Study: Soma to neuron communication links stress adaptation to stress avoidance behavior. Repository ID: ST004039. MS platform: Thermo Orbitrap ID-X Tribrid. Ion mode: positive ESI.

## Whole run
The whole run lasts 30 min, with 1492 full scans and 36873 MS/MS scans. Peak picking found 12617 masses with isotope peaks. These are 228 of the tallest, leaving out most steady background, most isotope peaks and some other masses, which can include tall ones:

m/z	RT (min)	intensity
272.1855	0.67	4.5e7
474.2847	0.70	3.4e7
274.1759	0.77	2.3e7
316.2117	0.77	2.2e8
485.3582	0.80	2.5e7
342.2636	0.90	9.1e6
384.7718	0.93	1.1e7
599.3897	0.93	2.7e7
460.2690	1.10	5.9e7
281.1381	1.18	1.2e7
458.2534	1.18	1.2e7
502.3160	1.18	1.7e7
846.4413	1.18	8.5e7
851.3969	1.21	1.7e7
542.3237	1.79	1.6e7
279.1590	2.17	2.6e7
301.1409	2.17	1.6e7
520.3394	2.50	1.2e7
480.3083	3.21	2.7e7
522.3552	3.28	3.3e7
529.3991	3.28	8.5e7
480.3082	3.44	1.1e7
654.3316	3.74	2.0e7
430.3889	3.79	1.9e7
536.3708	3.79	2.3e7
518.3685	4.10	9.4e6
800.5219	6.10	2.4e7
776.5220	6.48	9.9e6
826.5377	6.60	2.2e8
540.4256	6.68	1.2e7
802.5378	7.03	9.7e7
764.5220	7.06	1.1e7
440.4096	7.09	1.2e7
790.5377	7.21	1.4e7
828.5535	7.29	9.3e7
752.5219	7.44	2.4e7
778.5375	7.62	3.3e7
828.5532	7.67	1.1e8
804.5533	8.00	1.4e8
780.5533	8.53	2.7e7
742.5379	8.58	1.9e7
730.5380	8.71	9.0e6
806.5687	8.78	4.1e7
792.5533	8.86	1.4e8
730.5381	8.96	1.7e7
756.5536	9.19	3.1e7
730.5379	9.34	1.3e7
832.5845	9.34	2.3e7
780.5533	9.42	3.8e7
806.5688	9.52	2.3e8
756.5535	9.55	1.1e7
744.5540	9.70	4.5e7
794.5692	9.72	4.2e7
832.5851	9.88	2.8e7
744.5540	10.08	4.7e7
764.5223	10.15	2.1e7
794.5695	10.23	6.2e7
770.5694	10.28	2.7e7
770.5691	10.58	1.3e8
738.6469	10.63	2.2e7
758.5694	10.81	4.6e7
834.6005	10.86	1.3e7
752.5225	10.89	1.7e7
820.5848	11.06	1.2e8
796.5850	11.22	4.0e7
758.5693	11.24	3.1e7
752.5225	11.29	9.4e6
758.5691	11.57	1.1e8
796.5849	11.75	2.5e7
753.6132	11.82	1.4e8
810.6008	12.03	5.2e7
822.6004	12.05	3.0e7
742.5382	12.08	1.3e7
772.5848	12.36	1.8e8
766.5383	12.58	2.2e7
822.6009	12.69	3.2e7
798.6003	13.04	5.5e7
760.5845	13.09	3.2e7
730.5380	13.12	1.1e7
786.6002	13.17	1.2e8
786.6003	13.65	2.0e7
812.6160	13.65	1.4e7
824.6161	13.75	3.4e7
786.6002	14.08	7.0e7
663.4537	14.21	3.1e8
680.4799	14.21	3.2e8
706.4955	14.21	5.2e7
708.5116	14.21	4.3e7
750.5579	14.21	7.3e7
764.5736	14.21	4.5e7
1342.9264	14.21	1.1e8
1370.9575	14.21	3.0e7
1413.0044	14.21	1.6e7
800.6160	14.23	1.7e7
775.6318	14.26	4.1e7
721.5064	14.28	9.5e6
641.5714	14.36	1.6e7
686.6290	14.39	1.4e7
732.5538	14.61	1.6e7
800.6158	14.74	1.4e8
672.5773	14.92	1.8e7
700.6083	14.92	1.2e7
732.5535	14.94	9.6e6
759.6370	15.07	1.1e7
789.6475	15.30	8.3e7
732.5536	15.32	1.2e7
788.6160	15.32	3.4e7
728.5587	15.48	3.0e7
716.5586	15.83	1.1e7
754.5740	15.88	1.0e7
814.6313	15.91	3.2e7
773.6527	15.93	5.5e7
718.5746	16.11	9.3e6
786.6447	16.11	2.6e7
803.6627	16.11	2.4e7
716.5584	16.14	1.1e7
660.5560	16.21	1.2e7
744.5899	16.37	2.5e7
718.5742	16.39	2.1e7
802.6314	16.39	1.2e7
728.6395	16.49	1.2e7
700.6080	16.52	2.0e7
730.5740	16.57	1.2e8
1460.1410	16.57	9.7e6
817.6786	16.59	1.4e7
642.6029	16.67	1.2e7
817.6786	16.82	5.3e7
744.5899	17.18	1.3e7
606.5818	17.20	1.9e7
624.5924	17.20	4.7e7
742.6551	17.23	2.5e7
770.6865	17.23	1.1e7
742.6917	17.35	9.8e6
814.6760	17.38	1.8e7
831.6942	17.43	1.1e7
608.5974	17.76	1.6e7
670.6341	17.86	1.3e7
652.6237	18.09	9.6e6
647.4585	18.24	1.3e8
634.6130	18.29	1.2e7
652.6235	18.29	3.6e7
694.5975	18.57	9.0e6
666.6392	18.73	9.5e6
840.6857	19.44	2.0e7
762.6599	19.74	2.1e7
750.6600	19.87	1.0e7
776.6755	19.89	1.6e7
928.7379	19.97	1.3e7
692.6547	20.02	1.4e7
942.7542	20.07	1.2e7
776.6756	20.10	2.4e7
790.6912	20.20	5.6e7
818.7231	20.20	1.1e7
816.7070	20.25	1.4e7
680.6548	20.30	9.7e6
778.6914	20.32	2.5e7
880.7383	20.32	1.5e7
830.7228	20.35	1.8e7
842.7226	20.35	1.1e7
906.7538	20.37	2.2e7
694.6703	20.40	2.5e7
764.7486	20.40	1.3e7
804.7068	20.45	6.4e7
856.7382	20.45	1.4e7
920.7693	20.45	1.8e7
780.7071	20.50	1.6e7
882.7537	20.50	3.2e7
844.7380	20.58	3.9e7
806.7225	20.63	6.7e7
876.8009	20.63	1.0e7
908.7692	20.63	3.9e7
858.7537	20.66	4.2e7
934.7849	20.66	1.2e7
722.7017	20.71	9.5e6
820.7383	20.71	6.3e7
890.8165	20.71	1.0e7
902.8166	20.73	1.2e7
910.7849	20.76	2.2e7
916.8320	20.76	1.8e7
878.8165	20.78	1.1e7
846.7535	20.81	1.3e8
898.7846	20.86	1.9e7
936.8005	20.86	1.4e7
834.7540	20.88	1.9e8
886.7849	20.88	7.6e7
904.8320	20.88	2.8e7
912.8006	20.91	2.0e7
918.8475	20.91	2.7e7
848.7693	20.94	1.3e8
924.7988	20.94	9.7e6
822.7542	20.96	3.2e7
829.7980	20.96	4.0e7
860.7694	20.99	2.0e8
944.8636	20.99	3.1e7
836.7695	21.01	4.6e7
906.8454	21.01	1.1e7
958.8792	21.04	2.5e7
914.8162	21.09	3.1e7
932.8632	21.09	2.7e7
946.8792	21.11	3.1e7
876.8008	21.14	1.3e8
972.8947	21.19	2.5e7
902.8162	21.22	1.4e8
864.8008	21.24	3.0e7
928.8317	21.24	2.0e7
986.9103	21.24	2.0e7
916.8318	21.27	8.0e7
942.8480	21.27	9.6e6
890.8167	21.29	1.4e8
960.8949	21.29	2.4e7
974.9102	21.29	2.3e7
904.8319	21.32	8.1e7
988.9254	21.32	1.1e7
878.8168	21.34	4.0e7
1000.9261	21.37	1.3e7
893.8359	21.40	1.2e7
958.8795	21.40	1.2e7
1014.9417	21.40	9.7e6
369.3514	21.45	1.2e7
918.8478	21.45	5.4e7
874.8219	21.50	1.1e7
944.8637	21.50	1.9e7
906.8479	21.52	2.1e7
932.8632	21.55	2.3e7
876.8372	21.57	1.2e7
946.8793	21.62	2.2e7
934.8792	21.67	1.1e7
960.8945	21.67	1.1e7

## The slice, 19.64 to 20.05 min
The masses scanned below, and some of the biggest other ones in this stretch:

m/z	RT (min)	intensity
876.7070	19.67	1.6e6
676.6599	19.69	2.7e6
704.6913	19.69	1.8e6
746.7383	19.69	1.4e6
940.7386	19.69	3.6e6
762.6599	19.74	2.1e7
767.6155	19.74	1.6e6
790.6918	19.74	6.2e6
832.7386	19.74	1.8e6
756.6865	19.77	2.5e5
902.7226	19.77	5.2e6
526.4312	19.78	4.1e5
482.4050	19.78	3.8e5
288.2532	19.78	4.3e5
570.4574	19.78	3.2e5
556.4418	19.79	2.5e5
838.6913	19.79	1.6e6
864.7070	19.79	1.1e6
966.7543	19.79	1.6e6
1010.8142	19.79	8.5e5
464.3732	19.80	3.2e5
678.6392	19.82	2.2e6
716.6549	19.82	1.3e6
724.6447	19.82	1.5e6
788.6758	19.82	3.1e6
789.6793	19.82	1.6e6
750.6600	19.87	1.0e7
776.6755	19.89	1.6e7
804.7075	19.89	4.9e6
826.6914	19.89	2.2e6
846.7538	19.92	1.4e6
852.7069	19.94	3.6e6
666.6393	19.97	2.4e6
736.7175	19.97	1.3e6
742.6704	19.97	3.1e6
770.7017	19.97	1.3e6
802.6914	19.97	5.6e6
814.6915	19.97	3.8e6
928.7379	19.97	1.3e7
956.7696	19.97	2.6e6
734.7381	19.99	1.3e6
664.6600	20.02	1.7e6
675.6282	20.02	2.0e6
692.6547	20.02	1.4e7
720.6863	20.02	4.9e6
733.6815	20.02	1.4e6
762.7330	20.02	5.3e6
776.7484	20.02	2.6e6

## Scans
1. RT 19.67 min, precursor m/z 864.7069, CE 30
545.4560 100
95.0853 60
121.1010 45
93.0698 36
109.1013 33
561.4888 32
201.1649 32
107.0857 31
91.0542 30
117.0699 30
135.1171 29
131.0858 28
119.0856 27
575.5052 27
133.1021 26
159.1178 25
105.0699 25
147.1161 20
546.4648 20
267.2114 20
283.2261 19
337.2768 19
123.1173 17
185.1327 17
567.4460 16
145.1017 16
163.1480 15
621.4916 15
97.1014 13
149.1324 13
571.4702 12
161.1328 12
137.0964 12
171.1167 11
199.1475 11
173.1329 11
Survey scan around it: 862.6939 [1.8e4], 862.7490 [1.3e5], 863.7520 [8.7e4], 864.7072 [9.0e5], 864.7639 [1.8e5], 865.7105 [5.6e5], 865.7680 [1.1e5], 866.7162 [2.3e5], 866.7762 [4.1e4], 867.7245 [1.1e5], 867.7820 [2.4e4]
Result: The ion is C55H94NO6+. Confidence 0.99. Class: Glycerolipids.
Peak formulas, by exact mass: 91.0542 = C7H7+ | 93.0698 = C7H9+ | 95.0853 = C7H11+ | 97.1014 = C7H13+ | 105.0699 = C8H9+ | 107.0857 = C8H11+ | 109.1013 = C8H13+ | 117.0699 = C9H9+ | 119.0856 = C9H11+ | 121.1010 = C9H13+ | 123.1173 = C9H15+ | 131.0858 = C10H11+ | 135.1171 = C10H15+ | 137.0964 = C9H13O+ | 145.1017 = C11H13+ | 147.1161 = C11H15+ | 149.1324 = C11H17+ | 161.1328 = C12H17+ | 163.1480 = C12H19+ | 171.1167 = C13H15+ | 173.1329 = C13H17+ | 185.1327 = C14H17+ | 199.1475 = C15H19+ | 283.2261 = C17H31O3+ | 337.2768 = C24H35N+• | 545.4560 = C35H61O4+ | 546.4648 = C38H60NO+ | 561.4888 = C39H63NO+• | 571.4702 = C37H63O4+ | 575.5052 = C40H65NO+•

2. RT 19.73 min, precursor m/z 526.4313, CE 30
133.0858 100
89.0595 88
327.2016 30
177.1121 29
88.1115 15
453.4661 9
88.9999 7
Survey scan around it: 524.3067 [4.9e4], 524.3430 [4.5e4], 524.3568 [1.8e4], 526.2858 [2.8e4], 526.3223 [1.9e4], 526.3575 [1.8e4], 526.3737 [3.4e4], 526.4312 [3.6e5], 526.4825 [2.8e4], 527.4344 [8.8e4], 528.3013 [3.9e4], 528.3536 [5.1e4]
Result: Ion C27H60NO8+, likely [M+NH4]+ of C27H56O8; structure open. Confidence 0.97. Class: Organooxygen compounds.
Ranked candidates for C27H56O8 [M+NH4]+: 0.19 CCCCCCCCCCCCCOCCOCCOCCOCCOCCOCCOCCO | 0.10 CCCCCCCCCCCC(C)OCCOCCOCCOCCOCCOCCOCCO (in silico) | 0.71 not listed
Peak formulas, by exact mass: 327.2016 = C14H31O8+

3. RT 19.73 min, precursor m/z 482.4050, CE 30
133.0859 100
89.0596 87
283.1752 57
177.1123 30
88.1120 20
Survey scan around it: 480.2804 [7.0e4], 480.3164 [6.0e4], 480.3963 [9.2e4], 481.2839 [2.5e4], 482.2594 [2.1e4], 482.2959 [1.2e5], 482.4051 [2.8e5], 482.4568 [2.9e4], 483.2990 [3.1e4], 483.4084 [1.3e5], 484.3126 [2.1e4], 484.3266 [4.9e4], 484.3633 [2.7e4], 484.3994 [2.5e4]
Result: The ion is C25H56NO7+. Confidence 0.98. Class: Organooxygen compounds.
Peak formulas, by exact mass: 283.1752 = C12H27O7+

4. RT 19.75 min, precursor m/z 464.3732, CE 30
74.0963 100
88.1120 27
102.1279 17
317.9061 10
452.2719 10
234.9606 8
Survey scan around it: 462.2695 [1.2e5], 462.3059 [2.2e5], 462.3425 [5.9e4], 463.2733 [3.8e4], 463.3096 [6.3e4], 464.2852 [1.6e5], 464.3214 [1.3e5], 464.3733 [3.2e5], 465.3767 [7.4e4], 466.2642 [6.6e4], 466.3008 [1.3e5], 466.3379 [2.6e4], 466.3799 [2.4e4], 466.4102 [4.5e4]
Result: The ion is C28H50NO4+. Confidence 0.98.
Peak formulas, by exact mass: 74.0963 = C4H12N+ | 88.1120 = C5H14N+ | 102.1279 = C6H16N+

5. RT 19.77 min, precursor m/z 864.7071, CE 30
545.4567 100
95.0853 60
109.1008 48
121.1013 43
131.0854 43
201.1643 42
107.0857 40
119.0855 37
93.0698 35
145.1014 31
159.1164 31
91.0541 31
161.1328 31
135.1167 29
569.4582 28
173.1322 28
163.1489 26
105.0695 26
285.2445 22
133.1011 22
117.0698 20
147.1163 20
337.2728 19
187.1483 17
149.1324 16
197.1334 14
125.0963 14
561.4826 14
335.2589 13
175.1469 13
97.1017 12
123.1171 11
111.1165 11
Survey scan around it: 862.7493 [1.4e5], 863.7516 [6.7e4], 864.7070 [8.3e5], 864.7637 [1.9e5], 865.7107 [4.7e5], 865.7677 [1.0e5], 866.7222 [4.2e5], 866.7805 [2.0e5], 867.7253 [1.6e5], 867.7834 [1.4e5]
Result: The ion is C55H94NO6+. Confidence 0.99. Class: Glycerolipids.
Peak formulas, by exact mass: 91.0541 = C7H7+ | 93.0698 = C7H9+ | 95.0853 = C7H11+ | 97.1017 = C7H13+ | 105.0695 = C8H9+ | 107.0857 = C8H11+ | 109.1008 = C8H13+ | 111.1165 = C8H15+ | 117.0698 = C9H9+ | 119.0855 = C9H11+ | 121.1013 = C9H13+ | 123.1171 = C9H15+ | 125.0963 = C8H13O+ | 131.0854 = C10H11+ | 133.1011 = C10H13+ | 135.1167 = C10H15+ | 145.1014 = C11H13+ | 147.1163 = C11H15+ | 149.1324 = C11H17+ | 159.1164 = C12H15+ | 161.1328 = C12H17+ | 173.1322 = C13H17+ | 175.1469 = C13H19+ | 187.1483 = C14H19+ | 201.1643 = C15H21+ | 285.2445 = C20H31N+• | 337.2728 = C21H37O3+ | 545.4567 = C35H61O4+

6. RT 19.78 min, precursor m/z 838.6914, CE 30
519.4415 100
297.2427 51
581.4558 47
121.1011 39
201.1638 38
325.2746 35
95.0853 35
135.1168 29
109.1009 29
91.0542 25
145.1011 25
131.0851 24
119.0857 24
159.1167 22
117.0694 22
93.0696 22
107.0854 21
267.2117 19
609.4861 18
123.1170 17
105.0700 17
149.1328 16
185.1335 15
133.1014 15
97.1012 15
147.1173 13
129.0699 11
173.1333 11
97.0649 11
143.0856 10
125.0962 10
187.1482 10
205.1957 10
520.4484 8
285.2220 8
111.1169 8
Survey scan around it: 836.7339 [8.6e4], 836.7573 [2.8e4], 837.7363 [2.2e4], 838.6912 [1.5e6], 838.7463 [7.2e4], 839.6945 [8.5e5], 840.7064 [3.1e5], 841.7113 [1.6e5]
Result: The ion is C53H92NO6+. Confidence 1.00. Class: Glycerolipids.
Peak formulas, by exact mass: 91.0542 = C7H7+ | 93.0696 = C7H9+ | 95.0853 = C7H11+ | 97.0649 = C6H9O+ | 97.1012 = C7H13+ | 105.0700 = C8H9+ | 107.0854 = C8H11+ | 109.1009 = C8H13+ | 111.1169 = C8H15+ | 117.0694 = C9H9+ | 119.0857 = C9H11+ | 121.1011 = C9H13+ | 123.1170 = C9H15+ | 125.0962 = C8H13O+ | 129.0699 = C10H9+ | 131.0851 = C10H11+ | 133.1014 = C10H13+ | 135.1168 = C10H15+ | 143.0856 = C11H11+ | 145.1011 = C11H13+ | 147.1173 = C11H15+ | 149.1328 = C11H17+ | 159.1167 = C12H15+ | 187.1482 = C14H19+ | 201.1638 = C15H21+ | 205.1957 = C15H25+ | 297.2427 = C18H33O3+ | 519.4415 = C36H57NO+• | 581.4558 = C38H61O4+ | 609.4861 = C40H65O4+

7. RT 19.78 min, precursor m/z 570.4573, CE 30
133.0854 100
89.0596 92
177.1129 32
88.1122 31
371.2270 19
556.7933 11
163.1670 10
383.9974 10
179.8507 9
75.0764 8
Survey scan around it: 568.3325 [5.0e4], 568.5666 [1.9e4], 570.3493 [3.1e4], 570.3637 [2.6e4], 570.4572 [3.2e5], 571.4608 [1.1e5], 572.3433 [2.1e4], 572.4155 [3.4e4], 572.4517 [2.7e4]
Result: The ion is C29H64NO9+. Confidence 0.97. Class: Organooxygen compounds.
Peak formulas, by exact mass: 89.0596 = C4H9O2+ | 133.0854 = C6H13O3+ | 371.2270 = C16H35O9+

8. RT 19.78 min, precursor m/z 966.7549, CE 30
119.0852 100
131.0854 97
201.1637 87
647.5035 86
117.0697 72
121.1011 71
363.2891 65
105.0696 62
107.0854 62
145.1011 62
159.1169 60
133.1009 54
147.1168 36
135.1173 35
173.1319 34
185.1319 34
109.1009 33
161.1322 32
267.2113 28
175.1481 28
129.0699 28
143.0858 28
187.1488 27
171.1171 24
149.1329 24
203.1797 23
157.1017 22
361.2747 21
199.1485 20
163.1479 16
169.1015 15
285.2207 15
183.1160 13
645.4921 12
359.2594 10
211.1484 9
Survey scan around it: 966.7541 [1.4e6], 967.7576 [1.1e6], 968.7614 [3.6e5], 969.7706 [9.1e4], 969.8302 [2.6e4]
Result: The ion is C63H100NO6+. Confidence 1.00. Class: Glycerolipids.
Peak formulas, by exact mass: 105.0696 = C8H9+ | 107.0854 = C8H11+ | 109.1009 = C8H13+ | 117.0697 = C9H9+ | 119.0852 = C9H11+ | 121.1011 = C9H13+ | 129.0699 = C10H9+ | 131.0854 = C10H11+ | 133.1009 = C10H13+ | 135.1173 = C10H15+ | 143.0858 = C11H11+ | 145.1011 = C11H13+ | 147.1168 = C11H15+ | 149.1329 = C11H17+ | 157.1017 = C12H13+ | 159.1169 = C12H15+ | 161.1322 = C12H17+ | 163.1479 = C12H19+ | 169.1015 = C13H13+ | 171.1171 = C13H15+ | 173.1319 = C13H17+ | 175.1481 = C13H19+ | 183.1160 = C14H15+ | 185.1319 = C14H17+ | 199.1485 = C15H19+ | 201.1637 = C15H21+ | 203.1797 = C15H23+ | 211.1484 = C16H19+ | 285.2207 = C20H29O+ | 361.2747 = C26H35N+• | 363.2891 = C23H39O3+ | 647.5035 = C43H67O4+

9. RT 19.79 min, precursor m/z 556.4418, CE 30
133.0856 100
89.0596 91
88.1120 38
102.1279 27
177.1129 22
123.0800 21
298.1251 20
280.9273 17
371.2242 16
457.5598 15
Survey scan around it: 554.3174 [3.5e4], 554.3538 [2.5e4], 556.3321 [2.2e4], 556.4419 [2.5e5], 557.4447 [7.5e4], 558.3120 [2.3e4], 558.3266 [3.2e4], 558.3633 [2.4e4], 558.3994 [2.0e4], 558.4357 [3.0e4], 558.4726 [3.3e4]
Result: The ion is C28H62NO9+. Confidence 1.00. Class: Organooxygen compounds.
Peak formulas, by exact mass: 89.0596 = C4H9O2+ | 123.0800 = C8H11O+ | 133.0856 = C6H13O3+

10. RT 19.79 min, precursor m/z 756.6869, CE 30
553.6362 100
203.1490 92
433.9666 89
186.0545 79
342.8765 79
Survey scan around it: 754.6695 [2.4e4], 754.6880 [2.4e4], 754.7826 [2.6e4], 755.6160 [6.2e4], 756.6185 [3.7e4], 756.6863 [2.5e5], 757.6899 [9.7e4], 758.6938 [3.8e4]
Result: Ion formula probably C46H92NO6+. What was isolated is the M+2 isotope of that ion.

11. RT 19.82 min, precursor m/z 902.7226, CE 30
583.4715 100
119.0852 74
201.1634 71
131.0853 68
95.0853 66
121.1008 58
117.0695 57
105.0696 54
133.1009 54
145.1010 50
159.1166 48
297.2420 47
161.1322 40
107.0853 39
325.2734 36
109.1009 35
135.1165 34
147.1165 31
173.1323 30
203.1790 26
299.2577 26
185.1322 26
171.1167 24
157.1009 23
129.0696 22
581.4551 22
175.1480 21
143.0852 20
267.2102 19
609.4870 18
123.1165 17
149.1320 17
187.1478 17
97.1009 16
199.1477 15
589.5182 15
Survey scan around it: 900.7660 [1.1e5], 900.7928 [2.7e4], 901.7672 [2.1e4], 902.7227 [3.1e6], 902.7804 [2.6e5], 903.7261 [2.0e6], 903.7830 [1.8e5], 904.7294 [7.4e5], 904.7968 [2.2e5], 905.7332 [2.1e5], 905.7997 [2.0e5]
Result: triacylglycerol; TG 55:10; C58H92O6; [M+NH4]+.
Peak formulas, by exact mass: 95.0853 = C7H11+ | 97.1009 = C7H13+ | 105.0696 = C8H9+ | 107.0853 = C8H11+ | 109.1009 = C8H13+ | 117.0695 = C9H9+ | 119.0852 = C9H11+ | 121.1008 = C9H13+ | 123.1165 = C9H15+ | 129.0696 = C10H9+ | 131.0853 = C10H11+ | 133.1009 = C10H13+ | 135.1165 = C10H15+ | 143.0852 = C11H11+ | 145.1010 = C11H13+ | 147.1165 = C11H15+ | 149.1320 = C11H17+ | 157.1009 = C12H13+ | 159.1166 = C12H15+ | 161.1322 = C12H17+ | 171.1167 = C13H15+ | 173.1323 = C13H17+ | 175.1480 = C13H19+ | 185.1322 = C14H17+ | 187.1478 = C14H19+ | 199.1477 = C15H19+ | 201.1634 = C15H21+ | 203.1790 = C15H23+ | 267.2102 = C20H27+ | 297.2420 = C18H33O3+ | 299.2577 = C18H35O3+ | 325.2734 = C20H37O3+ | 581.4551 = C38H61O4+ | 583.4715 = C38H63O4+ | 589.5182 = C38H69O4+ | 609.4870 = C40H65O4+

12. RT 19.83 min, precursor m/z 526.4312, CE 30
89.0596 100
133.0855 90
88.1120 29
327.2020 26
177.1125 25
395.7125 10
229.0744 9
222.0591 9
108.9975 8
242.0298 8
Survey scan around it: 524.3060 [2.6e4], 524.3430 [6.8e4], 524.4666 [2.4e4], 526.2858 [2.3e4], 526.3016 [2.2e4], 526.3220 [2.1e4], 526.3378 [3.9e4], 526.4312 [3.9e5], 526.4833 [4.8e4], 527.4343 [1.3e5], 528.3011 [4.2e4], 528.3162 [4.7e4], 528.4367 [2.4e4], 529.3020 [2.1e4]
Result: The ion is C27H60NO8+. Confidence 0.99. Class: Organooxygen compounds.

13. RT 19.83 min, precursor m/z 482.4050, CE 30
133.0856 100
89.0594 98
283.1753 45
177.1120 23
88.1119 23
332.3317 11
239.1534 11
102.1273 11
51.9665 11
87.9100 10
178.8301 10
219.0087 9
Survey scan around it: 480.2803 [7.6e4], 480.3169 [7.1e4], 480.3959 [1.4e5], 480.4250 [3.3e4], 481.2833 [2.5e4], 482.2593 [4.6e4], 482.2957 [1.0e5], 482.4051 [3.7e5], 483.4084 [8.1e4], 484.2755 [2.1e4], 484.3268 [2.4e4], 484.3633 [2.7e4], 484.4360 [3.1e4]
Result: The ion is C25H56NO7+. Confidence 0.98. Class: Organooxygen compounds.
Peak formulas, by exact mass: 283.1753 = C12H27O7+

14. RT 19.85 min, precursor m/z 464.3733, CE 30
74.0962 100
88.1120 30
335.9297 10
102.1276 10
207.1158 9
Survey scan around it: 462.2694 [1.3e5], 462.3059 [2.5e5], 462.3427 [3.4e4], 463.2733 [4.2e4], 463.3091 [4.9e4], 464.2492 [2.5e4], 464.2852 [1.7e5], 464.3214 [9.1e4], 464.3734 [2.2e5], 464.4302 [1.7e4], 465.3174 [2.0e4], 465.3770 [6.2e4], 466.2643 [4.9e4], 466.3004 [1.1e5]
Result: The ion is C28H50NO4+. Confidence 0.98.
Peak formulas, by exact mass: 74.0962 = C4H12N+ | 88.1120 = C5H14N+ | 102.1276 = C6H16N+ | 207.1158 = C16H15+

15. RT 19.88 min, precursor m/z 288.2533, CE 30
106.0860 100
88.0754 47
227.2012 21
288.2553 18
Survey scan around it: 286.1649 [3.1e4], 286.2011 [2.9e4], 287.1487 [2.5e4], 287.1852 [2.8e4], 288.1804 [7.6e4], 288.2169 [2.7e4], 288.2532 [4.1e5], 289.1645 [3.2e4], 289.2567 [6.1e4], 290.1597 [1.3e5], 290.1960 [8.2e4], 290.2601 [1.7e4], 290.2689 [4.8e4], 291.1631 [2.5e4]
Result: [M+H]+ of C16H33NO3: Lauryl diethanolamide, CCCCCCCCCCCC(=O)N(CCO)CCO, or an isomer much like it. Confidence 0.99. Class: Fatty Acyls.
Ranked candidates for C16H33NO3 [M+H]+: 0.16 Lauryl diethanolamide, CCCCCCCCCCCC(=O)N(CCO)CCO | 0.84 not listed
Peak formulas, by exact mass: 88.0754 = C4H10NO+ | 106.0860 = C4H12NO2+ | 288.2553 = C16H34NO3+ (precursor)

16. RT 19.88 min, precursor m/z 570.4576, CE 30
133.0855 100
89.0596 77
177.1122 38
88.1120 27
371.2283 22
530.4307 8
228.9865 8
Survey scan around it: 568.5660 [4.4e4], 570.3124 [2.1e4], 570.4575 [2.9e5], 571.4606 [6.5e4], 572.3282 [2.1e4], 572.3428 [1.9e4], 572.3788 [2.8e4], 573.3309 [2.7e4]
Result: The ion is C29H64NO9+. Confidence 0.97. Class: Organooxygen compounds.
Peak formulas, by exact mass: 89.0596 = C4H9O2+ | 133.0855 = C6H13O3+ | 177.1122 = C8H17O4+

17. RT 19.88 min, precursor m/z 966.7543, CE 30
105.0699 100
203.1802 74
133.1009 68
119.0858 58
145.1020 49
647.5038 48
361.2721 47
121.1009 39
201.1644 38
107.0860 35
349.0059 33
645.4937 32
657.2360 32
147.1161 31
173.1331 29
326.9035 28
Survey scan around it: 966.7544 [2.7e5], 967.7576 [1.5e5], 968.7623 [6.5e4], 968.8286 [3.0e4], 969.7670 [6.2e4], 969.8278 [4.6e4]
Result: The ion is C63H100NO6+. Confidence 0.99. Class: Glycerolipids.
Peak formulas, by exact mass: 105.0699 = C8H9+ | 107.0860 = C8H11+ | 119.0858 = C9H11+ | 121.1009 = C9H13+ | 133.1009 = C10H13+ | 147.1161 = C11H15+ | 173.1331 = C13H17+ | 201.1644 = C15H21+ | 361.2721 = C23H37O3+ | 645.4937 = C39H67NO6+• | 647.5038 = C43H67O4+

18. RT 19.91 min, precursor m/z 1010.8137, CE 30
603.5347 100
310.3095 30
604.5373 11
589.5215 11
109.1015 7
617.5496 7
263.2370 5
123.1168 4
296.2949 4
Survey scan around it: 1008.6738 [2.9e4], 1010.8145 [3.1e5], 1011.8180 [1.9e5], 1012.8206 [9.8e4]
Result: Ion C59H113NO9P+, likely [M+H]+ of C59H112NO9P; structure open. Confidence 0.91. Class: Glycerophospholipids.
Ranked candidates for C59H112NO9P [M+H]+: 0.44 CCCCCCCCC=CCCCCCCCC(=O)OCC(COP(=O)(O)OCCNC(=O)CCCCCCCCCCCCCCCCC)OC(=O)CCCCCCCC=CCCCCCCCC | 0.56 not listed
Peak formulas, by exact mass: 109.1015 = C8H13+ | 123.1168 = C9H15+ | 263.2370 = C18H31O+ | 296.2949 = C19H38NO+ | 310.3095 = C20H40NO+ | 603.5347 = C39H71O4+ | 617.5496 = C40H73O4+

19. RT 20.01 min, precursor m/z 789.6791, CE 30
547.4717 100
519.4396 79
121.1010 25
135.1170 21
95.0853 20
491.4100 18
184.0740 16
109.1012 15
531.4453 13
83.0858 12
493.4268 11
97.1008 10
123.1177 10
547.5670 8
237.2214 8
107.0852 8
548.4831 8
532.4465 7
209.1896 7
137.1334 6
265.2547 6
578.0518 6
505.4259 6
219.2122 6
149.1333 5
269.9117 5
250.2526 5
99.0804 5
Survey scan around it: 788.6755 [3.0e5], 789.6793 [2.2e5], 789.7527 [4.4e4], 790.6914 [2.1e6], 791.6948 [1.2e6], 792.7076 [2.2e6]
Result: Ion formula probably C49H90NO6+.

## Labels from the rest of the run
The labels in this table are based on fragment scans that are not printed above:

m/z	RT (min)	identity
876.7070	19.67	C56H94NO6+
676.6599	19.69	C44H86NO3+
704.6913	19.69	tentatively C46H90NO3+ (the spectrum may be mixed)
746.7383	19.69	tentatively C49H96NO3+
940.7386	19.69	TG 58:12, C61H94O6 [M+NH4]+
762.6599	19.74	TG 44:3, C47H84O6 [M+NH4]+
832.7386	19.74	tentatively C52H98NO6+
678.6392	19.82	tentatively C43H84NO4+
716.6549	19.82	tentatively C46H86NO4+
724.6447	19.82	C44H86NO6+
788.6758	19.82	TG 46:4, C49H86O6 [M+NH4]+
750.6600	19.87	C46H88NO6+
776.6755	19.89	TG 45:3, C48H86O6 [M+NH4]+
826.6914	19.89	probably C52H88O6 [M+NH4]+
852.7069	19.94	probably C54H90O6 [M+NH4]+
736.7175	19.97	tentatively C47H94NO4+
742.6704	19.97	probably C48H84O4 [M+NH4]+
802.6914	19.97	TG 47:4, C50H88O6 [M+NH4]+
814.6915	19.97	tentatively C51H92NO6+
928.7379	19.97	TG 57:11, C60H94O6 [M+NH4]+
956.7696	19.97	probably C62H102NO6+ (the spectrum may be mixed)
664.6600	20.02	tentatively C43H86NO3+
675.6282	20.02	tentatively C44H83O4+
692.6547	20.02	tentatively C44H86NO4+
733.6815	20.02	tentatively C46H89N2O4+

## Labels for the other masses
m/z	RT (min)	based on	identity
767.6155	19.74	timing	probably [M+Na]+ of the molecule that gives 762.6599 (TG 44:3)
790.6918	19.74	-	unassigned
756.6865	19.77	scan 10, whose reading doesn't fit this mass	unassigned
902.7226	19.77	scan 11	TG 55:10, C58H92O6 [M+NH4]+
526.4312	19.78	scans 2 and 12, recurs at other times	probably C27H56O8 [M+NH4]+ (perhaps background, or a peak's tail)
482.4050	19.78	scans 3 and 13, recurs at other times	C25H56NO7+ (perhaps background, or a peak's tail)
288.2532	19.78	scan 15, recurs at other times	Lauryl diethanolamide or an isomer, C16H33NO3 [M+H]+, usually a lab contaminant (perhaps background, or a peak's tail)
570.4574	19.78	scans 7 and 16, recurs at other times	C29H64NO9+ (perhaps background, or a peak's tail)
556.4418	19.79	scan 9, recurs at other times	C28H62NO9+ (perhaps background, or a peak's tail)
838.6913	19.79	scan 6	C53H92NO6+
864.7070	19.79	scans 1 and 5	C55H94NO6+
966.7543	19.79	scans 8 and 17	C63H100NO6+
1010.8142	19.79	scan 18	probably C59H112NO9P [M+H]+
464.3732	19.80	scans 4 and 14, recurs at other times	C28H50NO4+ (perhaps background, or a peak's tail)
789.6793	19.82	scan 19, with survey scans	probably an isotope peak of 788.6758
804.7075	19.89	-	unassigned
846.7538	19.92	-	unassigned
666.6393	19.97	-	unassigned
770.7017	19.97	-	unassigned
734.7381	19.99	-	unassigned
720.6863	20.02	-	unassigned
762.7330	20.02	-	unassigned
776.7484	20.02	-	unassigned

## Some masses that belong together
- At 19.74 min, 2 masses probably come from one molecule, TG 44:3 (C47H84O6): 762.6599 [M+NH4]+ and 767.6155 [M+Na]+.